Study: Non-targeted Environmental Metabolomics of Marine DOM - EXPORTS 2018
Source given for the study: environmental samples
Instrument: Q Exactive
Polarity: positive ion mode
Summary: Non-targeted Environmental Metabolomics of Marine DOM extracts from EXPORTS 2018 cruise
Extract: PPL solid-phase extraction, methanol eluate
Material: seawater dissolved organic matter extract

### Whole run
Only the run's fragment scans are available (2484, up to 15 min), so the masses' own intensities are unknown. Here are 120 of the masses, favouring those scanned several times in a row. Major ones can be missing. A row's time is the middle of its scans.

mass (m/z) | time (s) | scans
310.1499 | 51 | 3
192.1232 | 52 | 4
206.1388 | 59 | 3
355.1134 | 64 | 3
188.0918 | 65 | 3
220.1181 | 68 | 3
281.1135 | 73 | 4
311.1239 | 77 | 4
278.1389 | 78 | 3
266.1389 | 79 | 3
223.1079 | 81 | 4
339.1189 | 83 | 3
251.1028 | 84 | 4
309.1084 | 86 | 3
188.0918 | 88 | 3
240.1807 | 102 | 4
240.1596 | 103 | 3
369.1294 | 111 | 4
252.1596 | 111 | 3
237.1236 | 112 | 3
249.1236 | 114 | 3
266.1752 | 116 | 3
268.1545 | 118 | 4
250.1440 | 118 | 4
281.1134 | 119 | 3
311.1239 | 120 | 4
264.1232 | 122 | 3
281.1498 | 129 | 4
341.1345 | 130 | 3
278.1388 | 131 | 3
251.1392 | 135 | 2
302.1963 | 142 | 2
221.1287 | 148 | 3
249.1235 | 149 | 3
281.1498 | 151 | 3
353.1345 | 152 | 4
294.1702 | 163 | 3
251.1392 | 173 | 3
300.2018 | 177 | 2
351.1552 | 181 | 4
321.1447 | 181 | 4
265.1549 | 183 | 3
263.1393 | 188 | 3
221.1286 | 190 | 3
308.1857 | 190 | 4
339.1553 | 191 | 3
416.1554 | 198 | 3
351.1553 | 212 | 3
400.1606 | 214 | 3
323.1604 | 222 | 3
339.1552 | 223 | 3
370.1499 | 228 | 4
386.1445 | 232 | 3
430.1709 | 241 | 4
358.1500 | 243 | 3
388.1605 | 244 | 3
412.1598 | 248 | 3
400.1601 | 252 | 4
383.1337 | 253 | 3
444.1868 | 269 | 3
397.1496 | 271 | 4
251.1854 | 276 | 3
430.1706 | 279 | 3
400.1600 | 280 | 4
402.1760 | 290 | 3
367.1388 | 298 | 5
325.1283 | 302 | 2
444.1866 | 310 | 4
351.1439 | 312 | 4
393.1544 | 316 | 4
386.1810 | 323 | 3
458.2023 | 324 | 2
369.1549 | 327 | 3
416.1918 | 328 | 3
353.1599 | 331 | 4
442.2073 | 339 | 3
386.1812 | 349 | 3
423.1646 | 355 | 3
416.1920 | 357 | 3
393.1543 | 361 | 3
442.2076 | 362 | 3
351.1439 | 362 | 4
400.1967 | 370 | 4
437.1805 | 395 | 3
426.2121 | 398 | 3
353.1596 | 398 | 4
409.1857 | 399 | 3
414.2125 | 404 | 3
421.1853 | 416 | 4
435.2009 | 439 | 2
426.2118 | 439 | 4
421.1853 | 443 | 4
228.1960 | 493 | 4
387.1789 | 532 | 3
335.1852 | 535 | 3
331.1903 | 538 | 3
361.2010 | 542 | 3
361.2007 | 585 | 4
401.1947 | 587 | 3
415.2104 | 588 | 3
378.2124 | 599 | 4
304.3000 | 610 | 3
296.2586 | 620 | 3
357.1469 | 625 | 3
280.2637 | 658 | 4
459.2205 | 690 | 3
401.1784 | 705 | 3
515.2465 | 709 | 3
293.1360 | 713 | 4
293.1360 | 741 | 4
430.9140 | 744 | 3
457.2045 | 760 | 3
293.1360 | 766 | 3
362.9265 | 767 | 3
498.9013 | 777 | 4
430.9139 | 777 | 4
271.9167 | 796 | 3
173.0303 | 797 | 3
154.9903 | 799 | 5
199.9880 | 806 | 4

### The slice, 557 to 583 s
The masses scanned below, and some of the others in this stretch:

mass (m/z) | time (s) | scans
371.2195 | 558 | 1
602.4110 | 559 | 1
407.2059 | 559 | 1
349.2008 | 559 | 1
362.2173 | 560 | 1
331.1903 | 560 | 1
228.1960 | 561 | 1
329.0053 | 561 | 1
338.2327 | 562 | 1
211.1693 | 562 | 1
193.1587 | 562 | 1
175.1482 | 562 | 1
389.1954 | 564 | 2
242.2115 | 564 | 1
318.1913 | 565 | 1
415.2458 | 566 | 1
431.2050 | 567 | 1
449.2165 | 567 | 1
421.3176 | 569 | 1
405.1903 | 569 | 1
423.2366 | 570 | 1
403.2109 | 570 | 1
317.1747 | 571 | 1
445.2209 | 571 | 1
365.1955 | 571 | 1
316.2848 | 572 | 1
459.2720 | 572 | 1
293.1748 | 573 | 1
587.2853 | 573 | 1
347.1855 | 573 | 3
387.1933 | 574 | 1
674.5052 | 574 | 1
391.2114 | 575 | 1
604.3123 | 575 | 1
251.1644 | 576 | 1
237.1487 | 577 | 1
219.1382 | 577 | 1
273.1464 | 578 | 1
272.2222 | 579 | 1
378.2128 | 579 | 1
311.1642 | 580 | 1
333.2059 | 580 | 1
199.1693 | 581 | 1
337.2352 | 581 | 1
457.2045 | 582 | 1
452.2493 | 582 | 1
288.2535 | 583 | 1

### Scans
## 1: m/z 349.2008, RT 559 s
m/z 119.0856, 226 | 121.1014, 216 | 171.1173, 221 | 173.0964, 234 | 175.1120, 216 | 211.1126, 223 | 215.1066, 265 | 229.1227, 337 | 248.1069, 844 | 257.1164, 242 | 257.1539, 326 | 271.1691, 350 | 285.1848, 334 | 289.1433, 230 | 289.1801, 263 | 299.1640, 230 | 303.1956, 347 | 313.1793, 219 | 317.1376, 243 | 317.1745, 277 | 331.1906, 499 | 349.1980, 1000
Neutral losses: H2O to 331.1906, CH4O to 317.1745, CH2O2 to 303.1956, CH2O2 + H2O to 285.1848. Fragments with one fitting formula: 171.1173 C13H15+, 121.1014 C9H13+, 119.0856 C9H11+.

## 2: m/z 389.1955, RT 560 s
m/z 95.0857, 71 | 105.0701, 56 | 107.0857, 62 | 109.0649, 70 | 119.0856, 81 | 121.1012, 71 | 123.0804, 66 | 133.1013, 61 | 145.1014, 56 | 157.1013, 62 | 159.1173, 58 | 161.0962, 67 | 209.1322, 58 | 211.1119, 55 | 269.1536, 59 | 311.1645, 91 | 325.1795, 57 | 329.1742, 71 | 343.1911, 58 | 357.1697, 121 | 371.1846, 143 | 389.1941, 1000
Composition C22H29O6+; not identified further. Estimated probability 1.00.
Peak assignments: 389.1941 = C22H29O6+ precursor; 371.1846 = C22H27O5+ (loss of H2O); 357.1697 = C21H25O5+ (loss of CH4O); 343.1911 = C21H27O4+ (loss of CH2O2); 329.1742 = C20H25O4+ (loss of C2H4O2); 325.1795 = C21H25O3+ (loss of CH2O2 + H2O); 311.1645 = C20H23O3+ (loss of C2H6O3); 269.1536 = C18H21O2+ (loss of C4H8O4); 211.1119 = C15H15O+ (loss of C7H14O5); 209.1322 = C16H17+ (loss of C6H12O6); 161.0962 = C11H13O+; 159.1173 = C12H15+; 157.1013 = C12H13+; 145.1014 = C11H13+; 133.1013 = C10H13+; 123.0804 = C8H11O+; 121.1012 = C9H13+; 119.0856 = C9H11+; 109.0649 = C7H9O+; 107.0857 = C8H11+; 105.0701 = C8H9+; 95.0857 = C7H11+

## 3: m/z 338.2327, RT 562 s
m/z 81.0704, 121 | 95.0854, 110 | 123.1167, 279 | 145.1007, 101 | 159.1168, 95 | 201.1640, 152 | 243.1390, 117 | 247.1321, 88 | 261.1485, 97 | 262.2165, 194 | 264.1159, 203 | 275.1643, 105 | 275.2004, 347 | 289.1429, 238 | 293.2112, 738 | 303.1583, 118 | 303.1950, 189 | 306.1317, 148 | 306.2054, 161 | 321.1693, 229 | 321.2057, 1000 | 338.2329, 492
Likely formula C19H28O4 ([M+NH4]+, ion C19H32NO4+). Estimated probability 0.93.
Peak assignments: 338.2329 = C19H32NO4+ precursor; 321.2057 = C19H29O4+ (loss of NH3); 303.1950 = C19H27O3+ (loss of H2O + NH3); 293.2112 = C18H29O3+ (loss of CH3NO); 275.2004 = C18H27O2+ (loss of CH5NO2); 275.1643 = C17H23O3+; 262.2165 = C17H28NO+ (loss of C2H4O3); 261.1485 = C16H21O3+; 243.1390 = C16H19O2+; 201.1640 = C15H21+ (loss of C4H11NO4); 159.1168 = C12H15+ (loss of C7H17NO4); 145.1007 = C11H13+ (loss of C8H19NO4); 123.1167 = C9H15+; 95.0854 = C7H11+; 81.0704 = C6H9+

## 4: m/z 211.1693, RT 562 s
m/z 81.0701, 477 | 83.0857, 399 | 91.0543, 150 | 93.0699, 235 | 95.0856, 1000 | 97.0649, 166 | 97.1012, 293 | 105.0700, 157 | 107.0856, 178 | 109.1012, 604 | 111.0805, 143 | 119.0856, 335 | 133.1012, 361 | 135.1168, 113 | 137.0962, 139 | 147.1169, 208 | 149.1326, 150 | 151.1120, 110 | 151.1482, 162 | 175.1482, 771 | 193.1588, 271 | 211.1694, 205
Likely the lipid FA 13:1;O (C13H24O3, [M+H-H2O]+). Estimated probability 0.72.
Peak assignments: 211.1694 = C13H23O2+ precursor; 193.1588 = C13H21O+ (loss of H2O); 175.1482 = C13H19+ (loss of 2 H2O); 151.1482 = C11H19+ (loss of C2H4O2); 151.1120 = C10H15O+ (loss of C3H8O); 149.1326 = C11H17+ (loss of C2H6O2); 147.1169 = C11H15+; 137.0962 = C9H13O+ (loss of C4H10O); 135.1168 = C10H15+ (loss of C3H8O2); 133.1012 = C10H13+; 111.0805 = C7H11O+ (loss of C6H12O); 109.1012 = C8H13+ (loss of C5H10O2); 107.0856 = C8H11+ (loss of C5H12O2); 105.0700 = C8H9+; 97.1012 = C7H13+ (loss of C6H10O2); 97.0649 = C6H9O+ (loss of C7H14O); 95.0856 = C7H11+ (loss of C6H12O2); 93.0699 = C7H9+ (loss of C6H14O2); 91.0543 = C7H7+; 83.0857 = C6H11+ (loss of C7H12O2); 81.0701 = C6H9+ (loss of C7H14O2)

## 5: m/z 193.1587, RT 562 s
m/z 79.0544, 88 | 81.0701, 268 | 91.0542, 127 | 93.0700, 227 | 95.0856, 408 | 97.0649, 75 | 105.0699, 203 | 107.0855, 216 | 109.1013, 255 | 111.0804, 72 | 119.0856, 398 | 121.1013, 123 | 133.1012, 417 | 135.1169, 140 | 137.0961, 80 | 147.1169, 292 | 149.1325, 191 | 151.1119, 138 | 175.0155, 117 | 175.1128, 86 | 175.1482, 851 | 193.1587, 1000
Appears at about the same time as scan 4, and the two masses fit one molecule, C13H24O3, as [M+H-H2O]+ there and [M+H-2H2O]+ here. So this ion is probably C13H21O+.
Peak assignments: 193.1587 = C13H21O+ precursor; 175.1482 = C13H19+ (loss of H2O); 151.1119 = C10H15O+ (loss of C3H6); 149.1325 = C11H17+ (loss of C2H4O); 147.1169 = C11H15+ (loss of C2H6O); 137.0961 = C9H13O+ (loss of C4H8); 135.1169 = C10H15+ (loss of C3H6O); 133.1012 = C10H13+ (loss of C3H8O); 121.1013 = C9H13+ (loss of C4H8O); 119.0856 = C9H11+ (loss of C4H10O); 111.0804 = C7H11O+ (loss of C6H10); 109.1013 = C8H13+ (loss of C5H8O); 107.0855 = C8H11+ (loss of C5H10O); 105.0699 = C8H9+ (loss of C5H12O); 97.0649 = C6H9O+ (loss of C7H12); 95.0856 = C7H11+ (loss of C6H10O); 93.0700 = C7H9+ (loss of C6H12O); 91.0542 = C7H7+ (loss of C6H14O); 81.0701 = C6H9+ (loss of C7H12O); 79.0544 = C6H7+ (loss of C7H14O)

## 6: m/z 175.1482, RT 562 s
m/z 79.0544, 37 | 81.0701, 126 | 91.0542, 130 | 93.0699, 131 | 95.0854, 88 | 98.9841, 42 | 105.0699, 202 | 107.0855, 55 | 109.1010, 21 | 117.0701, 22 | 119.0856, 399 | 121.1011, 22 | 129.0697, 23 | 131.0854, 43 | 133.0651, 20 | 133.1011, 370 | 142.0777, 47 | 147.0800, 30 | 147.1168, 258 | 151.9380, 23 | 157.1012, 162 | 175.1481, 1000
Composition C13H19+; not identified further. May be an in-source fragment. Estimated probability 1.00.
Peak assignments: 175.1481 = C13H19+ precursor; 147.1168 = C11H15+ (loss of C2H4); 133.1011 = C10H13+ (loss of C3H6); 131.0854 = C10H11+ (loss of C3H8); 121.1011 = C9H13+ (loss of C4H6); 119.0856 = C9H11+ (loss of C4H8); 117.0701 = C9H9+ (loss of C4H10); 109.1010 = C8H13+ (loss of C5H6); 107.0855 = C8H11+ (loss of C5H8); 105.0699 = C8H9+ (loss of C5H10); 95.0854 = C7H11+ (loss of C6H8); 93.0699 = C7H9+ (loss of C6H10); 91.0542 = C7H7+ (loss of C6H12); 81.0701 = C6H9+ (loss of C7H10); 79.0544 = C6H7+ (loss of C7H12)

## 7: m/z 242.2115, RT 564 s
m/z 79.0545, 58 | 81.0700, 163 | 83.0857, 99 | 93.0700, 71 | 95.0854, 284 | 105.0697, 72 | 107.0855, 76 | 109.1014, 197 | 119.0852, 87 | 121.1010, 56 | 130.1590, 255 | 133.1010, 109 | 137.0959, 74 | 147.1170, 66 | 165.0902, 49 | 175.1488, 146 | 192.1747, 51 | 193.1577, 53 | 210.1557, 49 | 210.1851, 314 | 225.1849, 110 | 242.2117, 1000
[M+H]+ of C14H27NO2; a weak lead is methyl (Z)-13-aminotridec-8-enoate, COC(=O)CCCCCCC=CCCCCN or something close to it. Estimated probability 0.53.
Peak assignments: 242.2117 = C14H28NO2+ precursor; 225.1849 = C14H25O2+ (loss of NH3); 210.1851 = C13H24NO+ (loss of CH4O); 192.1747 = C13H22N+; 175.1488 = C13H19+; 147.1170 = C11H15+; 133.1010 = C10H13+; 130.1590 = C8H20N+ (loss of C6H8O2); 121.1010 = C9H13+; 119.0852 = C9H11+; 109.1014 = C8H13+ (loss of C6H15NO2); 107.0855 = C8H11+; 105.0697 = C8H9+; 95.0854 = C7H11+ (loss of C7H17NO2); 93.0700 = C7H9+; 83.0857 = C6H11+ (loss of C8H17NO2); 81.0700 = C6H9+ (loss of C8H19NO2); 79.0545 = C6H7+

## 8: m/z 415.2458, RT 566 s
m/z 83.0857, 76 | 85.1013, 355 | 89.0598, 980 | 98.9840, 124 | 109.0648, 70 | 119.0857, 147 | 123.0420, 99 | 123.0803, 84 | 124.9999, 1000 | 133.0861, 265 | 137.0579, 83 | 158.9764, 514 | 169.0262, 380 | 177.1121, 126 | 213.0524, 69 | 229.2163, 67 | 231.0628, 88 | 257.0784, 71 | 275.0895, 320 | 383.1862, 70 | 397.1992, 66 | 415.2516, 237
[M+H]+ of C18H39O8P; a weak lead is CCCCCCCCCCOCCOCCOCCOCCOP(=O)(O)O or something close to it. Estimated probability 0.54. Class: Organic phosphoric acids and derivatives.
Peak assignments: 275.0895 = C8H20O8P+ (loss of C10H20); 257.0784 = C8H18O7P+ (loss of C10H22O); 231.0628 = C6H16O7P+ (loss of C12H24O); 229.2163 = C14H29O2+ (loss of C4H11O6P); 213.0524 = C6H14O6P+; 177.1121 = C8H17O4+; 169.0262 = C4H10O5P+; 133.0861 = C6H13O3+; 124.9999 = C2H6O4P+; 123.0803 = C8H11O+; 119.0857 = C9H11+; 109.0648 = C7H9O+; 98.9840 = H4O4P+; 89.0598 = C4H9O2+; 85.1013 = C6H13+; 83.0857 = C6H11+

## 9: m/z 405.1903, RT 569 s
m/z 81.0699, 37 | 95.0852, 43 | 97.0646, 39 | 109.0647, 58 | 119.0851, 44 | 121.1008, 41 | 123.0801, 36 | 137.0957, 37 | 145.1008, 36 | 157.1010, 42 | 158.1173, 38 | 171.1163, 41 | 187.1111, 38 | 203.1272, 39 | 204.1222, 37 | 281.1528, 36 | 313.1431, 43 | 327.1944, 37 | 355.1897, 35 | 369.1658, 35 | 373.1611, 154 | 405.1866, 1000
Fragments with one fitting formula: 158.1173 C8H16NO2+, 157.1010 C12H13+, 145.1008 C11H13+, 123.0801 C8H11O+, 121.1008 C9H13+, 109.0647 C7H9O+, 97.0646 C6H9O+, 95.0852 C7H11+, 81.0699 C6H9+.

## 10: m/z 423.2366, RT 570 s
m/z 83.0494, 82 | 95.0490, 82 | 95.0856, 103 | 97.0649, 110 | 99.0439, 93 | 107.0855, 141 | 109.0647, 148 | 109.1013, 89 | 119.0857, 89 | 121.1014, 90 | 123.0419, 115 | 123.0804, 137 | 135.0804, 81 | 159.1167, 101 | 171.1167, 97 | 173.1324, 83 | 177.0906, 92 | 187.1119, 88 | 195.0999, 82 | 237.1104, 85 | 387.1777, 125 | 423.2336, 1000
Likely formula C21H36O7 ([M+Na]+, ion C21H36NaO7+). This scan alone may not settle the call. Estimated probability 0.83.
Peak assignments: 423.2336 = C21H36NaO7+ precursor; 237.1104 = C11H18NaO4+ (loss of C10H18O3); 195.0999 = C9H16NaO3+; 187.1119 = C13H15O+; 177.0906 = C11H13O2+; 173.1324 = C13H17+; 171.1167 = C13H15+; 159.1167 = C12H15+; 135.0804 = C9H11O+; 123.0804 = C8H11O+; 123.0419 = C5H8NaO2+; 121.1014 = C9H13+; 119.0857 = C9H11+; 109.1013 = C8H13+; 109.0647 = C7H9O+; 107.0855 = C8H11+; 99.0439 = C5H7O2+; 97.0649 = C6H9O+; 95.0856 = C7H11+; 95.0490 = C6H7O+; 83.0494 = C5H7O+

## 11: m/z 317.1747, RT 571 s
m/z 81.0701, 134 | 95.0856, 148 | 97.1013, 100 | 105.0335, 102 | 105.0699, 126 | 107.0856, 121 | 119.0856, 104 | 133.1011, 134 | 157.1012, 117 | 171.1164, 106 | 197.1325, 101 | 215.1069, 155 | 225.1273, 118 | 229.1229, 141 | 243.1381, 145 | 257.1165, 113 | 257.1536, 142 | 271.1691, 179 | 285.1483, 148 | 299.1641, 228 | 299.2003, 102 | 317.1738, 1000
Composition C19H25O4+; not identified further. Estimated probability 1.00.
Peak assignments: 317.1738 = C19H25O4+ precursor; 299.1641 = C19H23O3+ (loss of H2O); 285.1483 = C18H21O3+ (loss of CH4O); 271.1691 = C18H23O2+ (loss of CH2O2); 257.1536 = C17H21O2+ (loss of C2H4O2); 257.1165 = C16H17O3+ (loss of C3H8O); 243.1381 = C16H19O2+ (loss of C3H6O2); 229.1229 = C15H17O2+ (loss of C4H8O2); 225.1273 = C16H17O+ (loss of C3H8O3); 215.1069 = C14H15O2+ (loss of C5H10O2); 197.1325 = C15H17+ (loss of C4H8O4); 171.1164 = C13H15+ (loss of C6H10O4); 157.1012 = C12H13+ (loss of C7H12O4); 133.1011 = C10H13+ (loss of C9H12O4); 119.0856 = C9H11+ (loss of C10H14O4); 107.0856 = C8H11+; 105.0699 = C8H9+; 105.0335 = C7H5O+; 97.1013 = C7H13+; 95.0856 = C7H11+; 81.0701 = C6H9+

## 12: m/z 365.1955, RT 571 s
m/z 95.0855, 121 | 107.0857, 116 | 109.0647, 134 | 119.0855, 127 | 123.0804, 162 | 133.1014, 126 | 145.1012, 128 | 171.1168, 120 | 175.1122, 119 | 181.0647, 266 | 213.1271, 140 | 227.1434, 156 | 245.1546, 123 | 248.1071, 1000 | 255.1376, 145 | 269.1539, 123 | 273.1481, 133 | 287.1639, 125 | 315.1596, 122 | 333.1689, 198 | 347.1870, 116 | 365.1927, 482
Best ion formula, uncertain: C20H29O6+. Estimated probability 0.77.
Peak assignments: 365.1927 = C20H29O6+ precursor; 333.1689 = C19H25O5+ (loss of CH4O); 315.1596 = C19H23O4+; 287.1639 = C18H23O3+ (loss of C2H6O3); 273.1481 = C17H21O3+ (loss of C3H8O3); 269.1539 = C18H21O2+; 255.1376 = C17H19O2+; 245.1546 = C16H21O2+ (loss of C4H8O4); 227.1434 = C16H19O+ (loss of C4H10O5); 213.1271 = C15H17O+ (loss of C5H12O5); 181.0647 = C13H9O+; 175.1122 = C12H15O+ (loss of C8H14O5); 171.1168 = C13H15+ (loss of C7H14O6); 145.1012 = C11H13+; 133.1014 = C10H13+; 123.0804 = C8H11O+; 119.0855 = C9H11+; 109.0647 = C7H9O+; 107.0857 = C8H11+; 95.0855 = C7H11+

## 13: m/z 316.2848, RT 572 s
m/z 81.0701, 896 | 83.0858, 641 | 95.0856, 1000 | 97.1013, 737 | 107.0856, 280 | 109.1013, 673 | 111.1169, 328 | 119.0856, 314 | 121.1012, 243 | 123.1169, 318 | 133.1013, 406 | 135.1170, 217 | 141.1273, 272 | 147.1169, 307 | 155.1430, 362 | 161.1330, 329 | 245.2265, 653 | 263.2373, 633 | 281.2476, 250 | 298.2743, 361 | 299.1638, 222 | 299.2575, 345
Composition C18H38NO3+; not identified further. Estimated probability 1.00.
Peak assignments: 299.2575 = C18H35O3+ (loss of NH3); 298.2743 = C18H36NO2+ (loss of H2O); 281.2476 = C18H33O2+ (loss of H2O + NH3); 263.2373 = C18H31O+ (loss of 2 H2O + NH3); 245.2265 = C18H29+; 161.1330 = C12H17+; 155.1430 = C10H19O+ (loss of C8H19NO2); 147.1169 = C11H15+; 141.1273 = C9H17O+ (loss of C9H21NO2); 135.1170 = C10H15+; 133.1013 = C10H13+; 123.1169 = C9H15+; 121.1012 = C9H13+; 119.0856 = C9H11+; 111.1169 = C8H15+; 109.1013 = C8H13+; 107.0856 = C8H11+; 97.1013 = C7H13+; 95.0856 = C7H11+; 83.0858 = C6H11+; 81.0701 = C6H9+

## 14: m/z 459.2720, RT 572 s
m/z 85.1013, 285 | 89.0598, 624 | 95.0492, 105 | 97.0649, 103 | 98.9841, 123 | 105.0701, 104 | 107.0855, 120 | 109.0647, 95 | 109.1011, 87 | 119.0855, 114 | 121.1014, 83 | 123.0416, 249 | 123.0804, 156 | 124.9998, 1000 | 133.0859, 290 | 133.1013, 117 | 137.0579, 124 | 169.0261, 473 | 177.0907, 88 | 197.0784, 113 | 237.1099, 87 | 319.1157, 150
Candidate ion formulas, none certain: C25H40NaO6+ 0.21. Fragments with one fitting formula: 133.1013 C10H13+, 133.0859 C6H13O3+, 123.0804 C8H11O+, 121.1014 C9H13+, 119.0855 C9H11+, 109.1011 C8H13+, 109.0647 C7H9O+, 107.0855 C8H11+, 105.0701 C8H9+, 97.0649 C6H9O+, 95.0492 C6H7O+, 89.0598 C4H9O2+, 85.1013 C6H13+.

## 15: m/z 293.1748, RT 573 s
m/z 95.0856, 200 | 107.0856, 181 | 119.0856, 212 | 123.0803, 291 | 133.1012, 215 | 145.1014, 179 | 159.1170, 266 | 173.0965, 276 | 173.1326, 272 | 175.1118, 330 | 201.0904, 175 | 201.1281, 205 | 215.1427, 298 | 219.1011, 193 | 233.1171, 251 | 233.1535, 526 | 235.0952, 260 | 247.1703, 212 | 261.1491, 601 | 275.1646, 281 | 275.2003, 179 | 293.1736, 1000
Composition C17H25O4+; not identified further. Estimated probability 1.00.
Peak assignments: 293.1736 = C17H25O4+ precursor; 275.1646 = C17H23O3+ (loss of H2O); 261.1491 = C16H21O3+ (loss of CH4O); 247.1703 = C16H23O2+ (loss of CH2O2); 233.1535 = C15H21O2+ (loss of C2H4O2); 233.1171 = C14H17O3+ (loss of C3H8O); 219.1011 = C13H15O3+ (loss of C4H10O); 215.1427 = C15H19O+ (loss of C2H6O3); 201.1281 = C14H17O+ (loss of C3H8O3); 175.1118 = C12H15O+ (loss of C5H10O3); 173.1326 = C13H17+ (loss of C4H8O4); 173.0965 = C12H13O+ (loss of C5H12O3); 159.1170 = C12H15+ (loss of C5H10O4); 145.1014 = C11H13+ (loss of C6H12O4); 133.1012 = C10H13+ (loss of C7H12O4); 123.0803 = C8H11O+ (loss of C9H14O3); 119.0856 = C9H11+ (loss of C8H14O4); 107.0856 = C8H11+ (loss of C9H14O4); 95.0856 = C7H11+ (loss of C10H14O4)

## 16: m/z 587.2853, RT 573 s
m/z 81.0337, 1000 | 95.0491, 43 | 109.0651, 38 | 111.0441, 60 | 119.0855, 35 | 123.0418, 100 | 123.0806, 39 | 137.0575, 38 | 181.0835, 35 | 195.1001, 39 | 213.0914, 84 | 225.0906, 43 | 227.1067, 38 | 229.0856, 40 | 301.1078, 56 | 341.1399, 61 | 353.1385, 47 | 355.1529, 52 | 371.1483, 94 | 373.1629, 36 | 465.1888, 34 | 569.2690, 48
Likely formula C32H42O10 ([M+H]+, ion C32H43O10+). Estimated probability 0.83.
Candidates for C32H42O10 [M+H]+, with the chance of each: Isoyuanhuadine, C=C(C)C12OC3(C=CC=CCCCCC)OC1C1C4OC4(CO)C(O)C4(O)C(=O)C(C)=CC4C1(O3)C(C)C2OC(C)=O: 0.15; C=C1C(=O)C2CC3(C)C(c4ccoc4)OC(=O)CC13OC1C(OC(=O)C(C)CC)C(O)C(C)(C)C(CC(=O)OC)C21C: 0.06; other: 0.79
Peak assignments: 371.1483 = C21H23O6+; 353.1385 = C21H21O5+; 301.1078 = C17H17O5+; 225.0906 = C15H13O2+; 213.0914 = C14H13O2+; 111.0441 = C6H7O2+; 95.0491 = C6H7O+; 81.0337 = C5H5O+

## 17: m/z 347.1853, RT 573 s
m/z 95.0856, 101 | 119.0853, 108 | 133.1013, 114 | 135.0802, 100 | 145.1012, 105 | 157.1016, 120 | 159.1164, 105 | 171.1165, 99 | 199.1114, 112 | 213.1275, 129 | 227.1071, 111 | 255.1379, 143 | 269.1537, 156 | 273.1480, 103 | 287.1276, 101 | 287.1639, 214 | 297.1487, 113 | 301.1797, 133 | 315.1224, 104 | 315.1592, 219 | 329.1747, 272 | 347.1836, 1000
Composition C20H27O5+; not identified further. Estimated probability 1.00.
Peak assignments: 347.1836 = C20H27O5+ precursor; 329.1747 = C20H25O4+ (loss of H2O); 315.1592 = C19H23O4+ (loss of CH4O); 301.1797 = C19H25O3+ (loss of CH2O2); 297.1487 = C19H21O3+; 287.1639 = C18H23O3+ (loss of C2H4O2); 287.1276 = C17H19O4+ (loss of C3H8O); 273.1480 = C17H21O3+ (loss of C3H6O2); 269.1537 = C18H21O2+ (loss of C2H6O3); 255.1379 = C17H19O2+ (loss of C3H8O3); 227.1071 = C15H15O2+ (loss of C5H12O3); 213.1275 = C15H17O+ (loss of C5H10O4); 199.1114 = C14H15O+ (loss of C6H12O4); 171.1165 = C13H15+ (loss of C7H12O5); 159.1164 = C12H15+ (loss of C8H12O5); 157.1016 = C12H13+ (loss of C8H14O5); 145.1012 = C11H13+; 135.0802 = C9H11O+; 133.1013 = C10H13+; 119.0853 = C9H11+; 95.0856 = C7H11+

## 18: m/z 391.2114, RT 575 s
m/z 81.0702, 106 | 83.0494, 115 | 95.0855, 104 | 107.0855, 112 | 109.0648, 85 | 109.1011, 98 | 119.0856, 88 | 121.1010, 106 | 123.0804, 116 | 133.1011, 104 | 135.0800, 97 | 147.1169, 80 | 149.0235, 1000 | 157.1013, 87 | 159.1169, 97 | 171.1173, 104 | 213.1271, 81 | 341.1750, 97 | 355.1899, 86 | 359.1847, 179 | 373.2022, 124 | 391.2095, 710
Composition C22H31O6+; not identified further. Estimated probability 1.00.
Peak assignments: 391.2095 = C22H31O6+ precursor; 373.2022 = C22H29O5+ (loss of H2O); 359.1847 = C21H27O5+ (loss of CH4O); 355.1899 = C22H27O4+ (loss of 2 H2O); 341.1750 = C21H25O4+; 213.1271 = C15H17O+ (loss of C7H14O5); 171.1173 = C13H15+; 159.1169 = C12H15+; 157.1013 = C12H13+; 149.0235 = C8H5O3+; 147.1169 = C11H15+; 135.0800 = C9H11O+; 133.1011 = C10H13+; 123.0804 = C8H11O+; 121.1010 = C9H13+; 119.0856 = C9H11+; 109.1011 = C8H13+; 109.0648 = C7H9O+; 107.0855 = C8H11+; 95.0855 = C7H11+; 83.0494 = C5H7O+; 81.0702 = C6H9+

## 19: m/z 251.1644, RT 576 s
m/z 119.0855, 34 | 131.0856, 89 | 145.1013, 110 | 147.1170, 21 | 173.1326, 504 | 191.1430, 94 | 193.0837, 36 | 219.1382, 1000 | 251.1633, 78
Likely formula C15H22O3 ([M+H]+, ion C15H23O3+). Estimated probability 0.96.
Candidates for C15H22O3 [M+H]+, with the chance of each: C=C1C2CCC(C)(C)C1CCC(=O)C2C(=O)OC: 0.06; 3-(2-adamantyl)-2-(methoxymethyl)prop-2-enoic acid, COCC(=CC1C2CC3CC(C2)CC1C3)C(=O)O: 0.04; other: 0.90
Peak assignments: 251.1633 = C15H23O3+ precursor; 219.1382 = C14H19O2+ (loss of CH4O); 191.1430 = C13H19O+ (loss of C2H4O2); 173.1326 = C13H17+ (loss of C2H6O3); 145.1013 = C11H13+ (loss of C4H10O3); 131.0856 = C10H11+ (loss of C5H12O3)

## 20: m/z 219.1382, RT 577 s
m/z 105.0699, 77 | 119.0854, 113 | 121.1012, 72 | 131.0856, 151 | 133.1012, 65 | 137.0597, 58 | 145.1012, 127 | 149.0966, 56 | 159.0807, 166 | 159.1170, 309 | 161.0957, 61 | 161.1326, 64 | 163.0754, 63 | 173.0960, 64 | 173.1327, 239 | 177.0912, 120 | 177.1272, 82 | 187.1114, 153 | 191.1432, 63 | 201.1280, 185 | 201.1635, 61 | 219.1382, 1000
Composition C14H19O2+; not identified further. Estimated probability 1.00.
Peak assignments: 219.1382 = C14H19O2+ precursor; 201.1280 = C14H17O+ (loss of H2O); 191.1432 = C13H19O+ (loss of CO); 187.1114 = C13H15O+ (loss of CH4O); 177.1272 = C12H17O+ (loss of C2H2O); 177.0912 = C11H13O2+ (loss of C3H6); 173.1327 = C13H17+ (loss of CH2O2); 173.0960 = C12H13O+ (loss of C2H6O); 163.0754 = C10H11O2+ (loss of C4H8); 161.1326 = C12H17+ (loss of C2H2O2); 161.0957 = C11H13O+ (loss of C3H6O); 159.1170 = C12H15+ (loss of C2H4O2); 159.0807 = C11H11O+ (loss of C3H8O); 149.0966 = C10H13O+ (loss of C4H6O); 145.1012 = C11H13+ (loss of C3H6O2); 137.0597 = C8H9O2+ (loss of C6H10); 133.1012 = C10H13+ (loss of C4H6O2); 131.0856 = C10H11+ (loss of C4H8O2); 121.1012 = C9H13+ (loss of C5H6O2); 119.0854 = C9H11+ (loss of C5H8O2); 105.0699 = C8H9+ (loss of C6H10O2)

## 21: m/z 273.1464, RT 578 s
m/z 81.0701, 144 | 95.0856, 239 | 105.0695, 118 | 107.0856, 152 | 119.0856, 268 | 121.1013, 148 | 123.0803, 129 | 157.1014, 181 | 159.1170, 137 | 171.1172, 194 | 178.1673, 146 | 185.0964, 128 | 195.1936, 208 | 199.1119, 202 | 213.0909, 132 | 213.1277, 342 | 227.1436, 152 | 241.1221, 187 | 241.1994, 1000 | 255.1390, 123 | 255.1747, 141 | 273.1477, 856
Elutes with scan 19, and together they fit one molecule, C15H22O3, as [M+H]+ there and [M+Na]+ here. That would make the ion C15H22NaO3+.
Peak assignments: 273.1477 = C15H22NaO3+ precursor; 213.1277 = C15H17O+; 199.1119 = C14H15O+; 185.0964 = C13H13O+; 171.1172 = C13H15+; 159.1170 = C12H15+ (loss of C3H7NaO3); 157.1014 = C12H13+; 123.0803 = C8H11O+ (loss of C7H11NaO2); 121.1013 = C9H13+ (loss of C6H9NaO3); 119.0856 = C9H11+ (loss of C6H11NaO3); 107.0856 = C8H11+ (loss of C7H11NaO3); 105.0695 = C8H9+ (loss of C7H13NaO3); 95.0856 = C7H11+ (loss of C8H11NaO3); 81.0701 = C6H9+ (loss of C9H13NaO3)

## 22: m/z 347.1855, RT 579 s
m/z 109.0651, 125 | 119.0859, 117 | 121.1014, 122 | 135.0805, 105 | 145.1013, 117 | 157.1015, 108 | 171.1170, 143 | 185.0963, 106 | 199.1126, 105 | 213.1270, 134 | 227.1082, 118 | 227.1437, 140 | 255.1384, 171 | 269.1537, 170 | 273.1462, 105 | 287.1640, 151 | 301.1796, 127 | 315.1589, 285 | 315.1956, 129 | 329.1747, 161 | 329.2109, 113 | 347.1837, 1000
Composition C20H27O5+; not identified further. Estimated probability 0.99.
Peak assignments: 347.1837 = C20H27O5+ precursor; 329.1747 = C20H25O4+ (loss of H2O); 315.1589 = C19H23O4+ (loss of CH4O); 301.1796 = C19H25O3+ (loss of CH2O2); 287.1640 = C18H23O3+ (loss of C2H4O2); 269.1537 = C18H21O2+ (loss of C2H6O3); 255.1384 = C17H19O2+ (loss of C3H8O3); 227.1437 = C16H19O+ (loss of C4H8O4); 213.1270 = C15H17O+ (loss of C5H10O4); 199.1126 = C14H15O+ (loss of C6H12O4); 185.0963 = C13H13O+ (loss of C7H14O4); 171.1170 = C13H15+ (loss of C7H12O5); 157.1015 = C12H13+ (loss of C8H14O5); 145.1013 = C11H13+; 135.0805 = C9H11O+; 121.1014 = C9H13+; 119.0859 = C9H11+; 109.0651 = C7H9O+

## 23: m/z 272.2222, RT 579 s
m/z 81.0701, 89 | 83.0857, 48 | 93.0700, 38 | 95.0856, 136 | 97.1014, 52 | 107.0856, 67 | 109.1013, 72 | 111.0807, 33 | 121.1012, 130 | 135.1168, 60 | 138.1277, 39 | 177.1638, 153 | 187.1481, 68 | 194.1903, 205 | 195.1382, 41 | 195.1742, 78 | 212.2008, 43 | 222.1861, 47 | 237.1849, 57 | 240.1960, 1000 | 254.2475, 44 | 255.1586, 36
Composition C15H30NO3+; not identified further. Estimated probability 1.00.
Peak assignments: 240.1960 = C14H26NO2+ (loss of CH4O); 237.1849 = C15H25O2+ (loss of H2O + NH3); 222.1861 = C14H24NO+; 212.2008 = C13H26NO+ (loss of C2H4O2); 195.1742 = C13H23O+ (loss of C2H7NO2); 195.1382 = C12H19O2+; 194.1903 = C13H24N+ (loss of C2H6O3); 187.1481 = C14H19+; 177.1638 = C13H21+; 135.1168 = C10H15+; 121.1012 = C9H13+; 109.1013 = C8H13+ (loss of C7H17NO3); 107.0856 = C8H11+; 97.1014 = C7H13+ (loss of C8H17NO3); 95.0856 = C7H11+ (loss of C8H19NO3); 83.0857 = C6H11+ (loss of C9H19NO3); 81.0701 = C6H9+ (loss of C9H21NO3)

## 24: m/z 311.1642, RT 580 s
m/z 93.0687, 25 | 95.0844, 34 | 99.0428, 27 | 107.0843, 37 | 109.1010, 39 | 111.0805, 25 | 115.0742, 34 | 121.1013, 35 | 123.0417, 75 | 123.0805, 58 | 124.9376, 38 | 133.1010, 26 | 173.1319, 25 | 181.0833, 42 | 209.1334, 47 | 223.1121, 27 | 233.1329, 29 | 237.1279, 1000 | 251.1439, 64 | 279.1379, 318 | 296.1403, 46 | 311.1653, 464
Composition C20H23O3+; not identified further. Estimated probability 1.00.
Peak assignments: 311.1653 = C20H23O3+ precursor; 279.1379 = C19H19O2+ (loss of CH4O); 251.1439 = C18H19O+ (loss of C2H4O2); 237.1279 = C17H17O+ (loss of C3H6O2); 209.1334 = C16H17+ (loss of C4H6O3); 123.0805 = C8H11O+ (loss of C12H12O2)

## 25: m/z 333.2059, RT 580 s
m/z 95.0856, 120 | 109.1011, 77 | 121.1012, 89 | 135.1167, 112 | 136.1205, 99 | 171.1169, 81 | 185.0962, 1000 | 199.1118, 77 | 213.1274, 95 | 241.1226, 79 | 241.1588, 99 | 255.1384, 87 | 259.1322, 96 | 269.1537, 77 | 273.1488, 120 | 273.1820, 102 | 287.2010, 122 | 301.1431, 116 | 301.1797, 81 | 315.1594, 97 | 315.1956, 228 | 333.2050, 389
Composition C20H29O4+; not identified further. Estimated probability 1.00.
Peak assignments: 333.2050 = C20H29O4+ precursor; 315.1956 = C20H27O3+ (loss of H2O); 301.1797 = C19H25O3+ (loss of CH4O); 287.2010 = C19H27O2+ (loss of CH2O2); 273.1488 = C17H21O3+ (loss of C3H8O); 269.1537 = C18H21O2+; 259.1322 = C16H19O3+ (loss of C4H10O); 255.1384 = C17H19O2+; 241.1588 = C17H21O+ (loss of C3H8O3); 213.1274 = C15H17O+ (loss of C5H12O3); 199.1118 = C14H15O+ (loss of C6H14O3); 185.0962 = C13H13O+ (loss of C7H16O3); 171.1169 = C13H15+ (loss of C7H14O4); 135.1167 = C10H15+ (loss of C10H14O4); 121.1012 = C9H13+; 109.1011 = C8H13+; 95.0856 = C7H11+

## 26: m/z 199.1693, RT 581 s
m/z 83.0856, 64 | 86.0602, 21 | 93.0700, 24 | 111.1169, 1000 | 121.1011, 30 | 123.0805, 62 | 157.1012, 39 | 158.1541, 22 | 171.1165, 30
Likely formula C12H22O2 ([M+H]+, ion C12H23O2+). Estimated probability 0.76.
Peak assignments: 111.1169 = C8H15+ (loss of C4H8O2); 83.0856 = C6H11+ (loss of C6H12O2)

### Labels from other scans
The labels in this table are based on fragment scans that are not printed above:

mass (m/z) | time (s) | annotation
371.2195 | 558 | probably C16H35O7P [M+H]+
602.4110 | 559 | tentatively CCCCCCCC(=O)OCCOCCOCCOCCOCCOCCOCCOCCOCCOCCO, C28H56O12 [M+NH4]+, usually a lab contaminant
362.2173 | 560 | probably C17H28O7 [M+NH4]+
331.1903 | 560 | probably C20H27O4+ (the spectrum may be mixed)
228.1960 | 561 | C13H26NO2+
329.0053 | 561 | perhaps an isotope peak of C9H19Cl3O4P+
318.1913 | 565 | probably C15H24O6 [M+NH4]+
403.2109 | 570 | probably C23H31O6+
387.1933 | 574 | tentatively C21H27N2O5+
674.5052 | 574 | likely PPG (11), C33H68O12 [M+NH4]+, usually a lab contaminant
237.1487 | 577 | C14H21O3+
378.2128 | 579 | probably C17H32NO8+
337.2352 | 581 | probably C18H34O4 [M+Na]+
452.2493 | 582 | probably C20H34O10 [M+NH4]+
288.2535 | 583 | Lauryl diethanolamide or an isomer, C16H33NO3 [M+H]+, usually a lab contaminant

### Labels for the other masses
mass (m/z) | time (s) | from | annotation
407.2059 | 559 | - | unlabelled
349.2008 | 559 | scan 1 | unlabelled
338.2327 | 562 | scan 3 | probably C19H28O4 [M+NH4]+
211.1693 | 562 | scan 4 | likely FA 13:1;O, C13H24O3 [M+H-H2O]+
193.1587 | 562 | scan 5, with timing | probably [M+H-2H2O]+ of the molecule that gives 211.1693 (likely FA 13:1;O)
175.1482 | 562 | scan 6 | C13H19+
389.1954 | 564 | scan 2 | C22H29O6+
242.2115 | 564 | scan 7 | tentatively methyl (Z)-13-aminotridec-8-enoate or an isomer, C14H27NO2 [M+H]+
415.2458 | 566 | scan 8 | tentatively CCCCCCCCCCOCCOCCOCCOCCOP(=O)(O)O or an isomer, C18H39O8P [M+H]+, usually a lab contaminant
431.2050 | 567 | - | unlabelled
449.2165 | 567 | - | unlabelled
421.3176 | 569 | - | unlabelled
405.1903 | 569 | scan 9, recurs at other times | unlabelled (perhaps background, or a peak's tail)
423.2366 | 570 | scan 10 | probably C21H36O7 [M+Na]+
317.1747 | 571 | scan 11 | C19H25O4+
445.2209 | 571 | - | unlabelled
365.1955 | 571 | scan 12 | tentatively C20H29O6+
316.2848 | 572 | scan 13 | C18H38NO3+
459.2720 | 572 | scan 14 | unlabelled
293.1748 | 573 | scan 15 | C17H25O4+
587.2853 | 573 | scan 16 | probably C32H42O10 [M+H]+
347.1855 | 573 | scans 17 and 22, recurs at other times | C20H27O5+ (perhaps background, or a peak's tail)
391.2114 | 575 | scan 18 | C22H31O6+
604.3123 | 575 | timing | probably [M+NH4]+ of the molecule that gives 587.2853 (C32H42O10)
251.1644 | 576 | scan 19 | probably C15H22O3 [M+H]+
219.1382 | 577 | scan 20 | C14H19O2+
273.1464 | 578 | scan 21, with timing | probably [M+Na]+ of the molecule that gives 251.1644 (C15H22O3)
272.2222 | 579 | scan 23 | C15H30NO3+
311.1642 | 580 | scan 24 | C20H23O3+
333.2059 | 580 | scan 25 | C20H29O4+
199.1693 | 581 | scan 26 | probably C12H22O2 [M+H]+
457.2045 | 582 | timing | probably [M+Na]+ of the molecule that gives 452.2493 (C20H34O10)

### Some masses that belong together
- At 562 s, 2 masses probably come from one molecule, likely FA 13:1;O (C13H24O3): 211.1693 [M+H-H2O]+ and 193.1587 [M+H-2H2O]+.
- At 573 s, 2 masses probably come from one molecule, C32H42O10: 587.2853 [M+H]+ and 604.3123 [M+NH4]+.
- At 576 s, 2 masses probably come from one molecule, C15H22O3: 251.1644 [M+H]+ and 273.1464 [M+Na]+.
- At 582 s, 2 masses probably come from one molecule, C20H34O10: 452.2493 [M+NH4]+ and 457.2045 [M+Na]+.